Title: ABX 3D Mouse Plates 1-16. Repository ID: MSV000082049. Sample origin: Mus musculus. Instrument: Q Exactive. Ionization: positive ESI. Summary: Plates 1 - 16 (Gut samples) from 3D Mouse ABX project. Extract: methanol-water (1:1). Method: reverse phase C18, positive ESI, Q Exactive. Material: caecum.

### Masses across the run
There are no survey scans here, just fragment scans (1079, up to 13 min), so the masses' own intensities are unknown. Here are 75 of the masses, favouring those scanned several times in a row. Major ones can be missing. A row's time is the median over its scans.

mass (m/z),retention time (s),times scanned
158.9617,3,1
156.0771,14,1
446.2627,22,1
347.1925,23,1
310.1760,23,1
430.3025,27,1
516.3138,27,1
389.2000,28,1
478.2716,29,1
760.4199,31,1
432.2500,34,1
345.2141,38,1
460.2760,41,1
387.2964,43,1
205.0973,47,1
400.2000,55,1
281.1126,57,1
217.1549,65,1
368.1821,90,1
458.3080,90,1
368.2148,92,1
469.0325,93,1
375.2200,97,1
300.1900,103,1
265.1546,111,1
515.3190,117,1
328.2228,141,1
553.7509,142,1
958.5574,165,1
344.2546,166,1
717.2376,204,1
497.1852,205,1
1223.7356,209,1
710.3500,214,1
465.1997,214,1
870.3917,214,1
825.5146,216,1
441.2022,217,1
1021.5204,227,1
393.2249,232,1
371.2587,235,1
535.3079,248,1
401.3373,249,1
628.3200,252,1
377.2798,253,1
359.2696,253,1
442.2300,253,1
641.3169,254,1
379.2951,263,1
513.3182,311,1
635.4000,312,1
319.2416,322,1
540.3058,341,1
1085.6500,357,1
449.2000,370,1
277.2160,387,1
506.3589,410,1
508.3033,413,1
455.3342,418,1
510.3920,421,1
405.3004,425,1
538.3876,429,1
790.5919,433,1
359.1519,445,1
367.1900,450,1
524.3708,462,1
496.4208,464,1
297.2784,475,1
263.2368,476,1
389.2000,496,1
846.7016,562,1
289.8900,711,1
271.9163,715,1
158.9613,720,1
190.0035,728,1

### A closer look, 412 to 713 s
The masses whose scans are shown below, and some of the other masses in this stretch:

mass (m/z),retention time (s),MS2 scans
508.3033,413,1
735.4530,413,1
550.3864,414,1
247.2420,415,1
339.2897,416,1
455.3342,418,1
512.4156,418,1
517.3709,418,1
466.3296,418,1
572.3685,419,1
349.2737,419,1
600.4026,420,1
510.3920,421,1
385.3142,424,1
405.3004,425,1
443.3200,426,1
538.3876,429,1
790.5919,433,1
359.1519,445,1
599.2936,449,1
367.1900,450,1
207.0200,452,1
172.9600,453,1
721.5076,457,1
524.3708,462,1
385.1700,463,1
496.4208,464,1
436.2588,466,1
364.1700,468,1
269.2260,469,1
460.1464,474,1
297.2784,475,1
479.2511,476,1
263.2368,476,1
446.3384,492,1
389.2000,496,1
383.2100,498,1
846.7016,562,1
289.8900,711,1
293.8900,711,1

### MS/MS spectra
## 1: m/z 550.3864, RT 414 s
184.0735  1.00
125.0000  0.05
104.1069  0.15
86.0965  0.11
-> lysophosphatidylcholine; LPC 20:1; C28H56NO7P; [M+H]+.
Peaks:
  86.0965 C5H12N+
  104.1069 C5H14NO+
  125.0000 C2H6O4P+
  184.0735 C5H15NO4P+

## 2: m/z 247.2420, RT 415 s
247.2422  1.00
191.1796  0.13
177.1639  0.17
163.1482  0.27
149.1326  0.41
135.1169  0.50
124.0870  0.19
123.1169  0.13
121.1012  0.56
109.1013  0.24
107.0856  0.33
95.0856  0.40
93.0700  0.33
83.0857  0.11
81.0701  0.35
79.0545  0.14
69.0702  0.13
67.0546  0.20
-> Composition C18H31+; not identified further. Estimated probability 1.00.
Peaks:
  67.0546 C5H7+ loss of C13H24
  69.0702 C5H9+ loss of C13H22
  79.0545 C6H7+ loss of C12H24
  81.0701 C6H9+ loss of C12H22
  83.0857 C6H11+ loss of C12H20
  93.0700 C7H9+ loss of C11H22
  95.0856 C7H11+ loss of C11H20
  107.0856 C8H11+ loss of C10H20
  109.1013 C8H13+ loss of C10H18
  121.1012 C9H13+ loss of C9H18
  123.1169 C9H15+ loss of C9H16
  135.1169 C10H15+ loss of C8H16
  149.1326 C11H17+ loss of C7H14
  163.1482 C12H19+ loss of C6H12
  177.1639 C13H21+ loss of C5H10
  191.1796 C14H23+ loss of C4H8
  247.2422 C18H31+ (precursor)

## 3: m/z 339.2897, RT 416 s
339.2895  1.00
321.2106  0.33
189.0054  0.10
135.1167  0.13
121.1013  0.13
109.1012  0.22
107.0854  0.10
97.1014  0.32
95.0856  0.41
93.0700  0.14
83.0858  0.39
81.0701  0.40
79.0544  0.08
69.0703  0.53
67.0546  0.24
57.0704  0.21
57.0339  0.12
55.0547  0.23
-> Likely formula C21H40O4 ([M+H-H2O]+, ion C21H39O3+). Estimated probability 0.97. Class: Glycerolipids.
Peaks:
  55.0547 C4H7+
  57.0339 C3H5O+
  57.0704 C4H9+
  67.0546 C5H7+
  69.0703 C5H9+
  79.0544 C6H7+
  81.0701 C6H9+
  83.0858 C6H11+
  93.0700 C7H9+
  95.0856 C7H11+
  97.1014 C7H13+
  107.0854 C8H11+
  109.1012 C8H13+
  121.1013 C9H13+
  135.1167 C10H15+
  339.2895 C21H39O3+ (precursor)

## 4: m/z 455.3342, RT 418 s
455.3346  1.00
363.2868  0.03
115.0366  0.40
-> Likely formula C24H48O6 ([M+Na]+, ion C24H48NaO6+). Estimated probability 1.00. Class: Fatty Acyls.
Peaks:
  115.0366 C3H8NaO3+
  363.2868 C21H40NaO3+ loss of C3H8O3
  455.3346 C24H48NaO6+ (precursor)

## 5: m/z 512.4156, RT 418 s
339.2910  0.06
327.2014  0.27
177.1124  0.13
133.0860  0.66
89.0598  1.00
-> Likely formula C26H54O8 ([M+NH4]+, ion C26H58NO8+). Estimated probability 0.96. Class: Organooxygen compounds.
Peaks:
  89.0598 C4H9O2+
  133.0860 C6H13O3+
  177.1124 C8H17O4+
  327.2014 C14H31O8+ loss of C12H27N

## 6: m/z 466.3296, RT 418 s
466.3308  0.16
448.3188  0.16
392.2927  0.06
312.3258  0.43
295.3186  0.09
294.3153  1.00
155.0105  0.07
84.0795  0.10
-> Likely formula C23H48NO6P ([M+H]+, ion C23H49NO6P+). Estimated probability 0.96. Class: Glycerophospholipids.
Peaks:
  155.0105 C3H8O5P+
  294.3153 C20H40N+ loss of C3H9O6P
  312.3258 C20H42NO+ loss of C3H7O5P
  392.2927 C20H43NO4P+ loss of C3H6O2
  448.3188 C23H47NO5P+ loss of H2O
  466.3308 C23H49NO6P+ (precursor)

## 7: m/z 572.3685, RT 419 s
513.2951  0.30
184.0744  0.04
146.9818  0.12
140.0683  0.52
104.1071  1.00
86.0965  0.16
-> Elutes with scan 1, and the two masses fit one molecule, C28H56NO7P, as [M+H]+ there and [M+Na]+ here. Lipid LPC 20:1 (C28H56NO7P, [M+Na]+); chains and positions are not fixed. This ion alone may not settle the call. Estimated probability 0.90.
Peaks:
  86.0965 C5H12N+
  104.1071 C5H14NO+
  140.0683 C5H11NNaO2+
  146.9818 C2H5NaO4P+
  513.2951 C25H47NaO7P+ loss of C3H9N

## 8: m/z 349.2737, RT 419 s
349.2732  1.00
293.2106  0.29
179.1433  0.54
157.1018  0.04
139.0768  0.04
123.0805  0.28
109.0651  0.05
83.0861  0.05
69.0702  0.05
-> Composition C22H37O3+; not identified further. Estimated probability 0.99.
Peaks:
  69.0702 C5H9+
  83.0861 C6H11+
  109.0651 C7H9O+
  123.0805 C8H11O+
  157.1018 C12H13+
  179.1433 C12H19O+ loss of C10H18O2
  293.2106 C18H29O3+ loss of C4H8
  349.2732 C22H37O3+ (precursor)

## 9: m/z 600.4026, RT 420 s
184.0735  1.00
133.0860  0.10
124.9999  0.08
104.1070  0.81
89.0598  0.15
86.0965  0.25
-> Level 3: LPC 24:4 | C32H58NO7P | [M+H]+.
Peaks:
  86.0965 C5H12N+
  104.1070 C5H14NO+
  124.9999 C2H6O4P+
  184.0735 C5H15NO4P+

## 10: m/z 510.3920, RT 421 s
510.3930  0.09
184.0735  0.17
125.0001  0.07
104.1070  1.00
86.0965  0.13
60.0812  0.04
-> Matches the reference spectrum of LPC O-18:0: C26H56NO6P, ion [M+H]+. Belongs to ether lysophosphatidylcholine.
Peaks:
  60.0812 C3H10N+
  86.0965 C5H12N+
  104.1070 C5H14NO+
  125.0001 C2H6O4P+
  184.0735 C5H15NO4P+
  510.3930 C26H57NO6P+ (precursor)

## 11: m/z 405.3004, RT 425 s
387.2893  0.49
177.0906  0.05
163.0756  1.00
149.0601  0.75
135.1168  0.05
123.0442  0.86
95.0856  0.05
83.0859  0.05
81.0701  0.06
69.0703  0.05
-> Composition C25H41O4+; not identified further. Estimated probability 1.00. Class: Fatty Acyls.
Peaks:
  69.0703 C5H9+
  81.0701 C6H9+
  83.0859 C6H11+
  95.0856 C7H11+
  123.0442 C7H7O2+
  135.1168 C10H15+
  149.0601 C9H9O2+
  163.0756 C10H11O2+
  177.0906 C11H13O2+
  387.2893 C25H39O3+ loss of H2O

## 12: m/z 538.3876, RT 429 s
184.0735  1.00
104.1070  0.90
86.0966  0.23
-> LPC 19:0, C27H56NO7P, [M+H]+; lysophosphatidylcholine by its class-specific fragments. The spectrum gives chain length, not branching or attachment site.
Peaks:
  86.0966 C5H12N+
  104.1070 C5H14NO+
  184.0735 C5H15NO4P+

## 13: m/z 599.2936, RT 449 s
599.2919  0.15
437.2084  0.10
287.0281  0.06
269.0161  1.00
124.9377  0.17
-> Candidate ion formulas, none certain: C30H44N2NaO9+ 0.31.

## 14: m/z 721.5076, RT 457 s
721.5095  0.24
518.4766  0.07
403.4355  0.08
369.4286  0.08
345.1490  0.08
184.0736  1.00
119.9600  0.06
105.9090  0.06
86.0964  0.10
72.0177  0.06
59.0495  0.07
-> By mass alone: 86.0964 C5H12N+, 59.0495 C3H7O+.

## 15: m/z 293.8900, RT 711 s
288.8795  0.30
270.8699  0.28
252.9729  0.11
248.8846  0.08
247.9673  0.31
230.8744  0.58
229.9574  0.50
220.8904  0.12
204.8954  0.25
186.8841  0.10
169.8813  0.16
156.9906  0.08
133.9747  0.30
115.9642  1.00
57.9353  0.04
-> Reads as inorganic or metal-containing ion. Estimated probability 0.80.

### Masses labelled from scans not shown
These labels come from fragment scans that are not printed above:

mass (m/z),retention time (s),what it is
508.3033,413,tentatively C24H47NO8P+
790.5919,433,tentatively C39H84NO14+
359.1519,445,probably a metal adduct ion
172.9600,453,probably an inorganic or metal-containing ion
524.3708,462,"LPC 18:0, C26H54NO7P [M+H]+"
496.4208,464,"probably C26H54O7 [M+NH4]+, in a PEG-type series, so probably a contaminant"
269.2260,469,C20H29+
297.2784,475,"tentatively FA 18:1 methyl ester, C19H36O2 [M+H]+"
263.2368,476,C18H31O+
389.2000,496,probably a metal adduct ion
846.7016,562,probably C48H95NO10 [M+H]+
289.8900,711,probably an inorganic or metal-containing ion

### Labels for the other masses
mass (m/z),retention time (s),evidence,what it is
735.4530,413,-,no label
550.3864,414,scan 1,"LPC 20:1, C28H56NO7P [M+H]+"
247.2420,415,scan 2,C18H31+
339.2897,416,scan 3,probably C21H40O4 [M+H-H2O]+
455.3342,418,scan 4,probably C24H48O6 [M+Na]+
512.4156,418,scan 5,"probably C26H54O8 [M+NH4]+, in a PEG-type series, so probably a contaminant"
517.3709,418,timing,"probably [M+Na]+ of the molecule that gives 512.4156 (C26H54O8), in a PEG-type series, so probably a contaminant"
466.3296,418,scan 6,probably C23H48NO6P [M+H]+
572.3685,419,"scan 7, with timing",probably [M+Na]+ of the molecule that gives 550.3864 (LPC 20:1)
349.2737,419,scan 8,C22H37O3+
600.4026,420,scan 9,"LPC 24:4, C32H58NO7P [M+H]+"
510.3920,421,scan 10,"putatively LPC O-18:0, C26H56NO6P [M+H]+"
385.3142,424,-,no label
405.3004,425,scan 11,C25H41O4+
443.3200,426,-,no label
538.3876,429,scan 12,"LPC 19:0, C27H56NO7P [M+H]+"
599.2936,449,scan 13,no label
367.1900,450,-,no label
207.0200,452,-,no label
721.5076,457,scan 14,no label
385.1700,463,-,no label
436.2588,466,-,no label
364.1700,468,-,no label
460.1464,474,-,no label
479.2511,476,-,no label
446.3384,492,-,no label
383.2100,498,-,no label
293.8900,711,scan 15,probably an inorganic or metal-containing ion

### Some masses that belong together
- At 414 s, 2 masses probably come from one molecule, LPC 20:1 (C28H56NO7P): 550.3864 [M+H]+ and 572.3685 [M+Na]+.
- At 418 s, 2 masses probably come from one molecule, C26H54O8, in a PEG-type series, so probably a contaminant: 512.4156 [M+NH4]+ and 517.3709 [M+Na]+.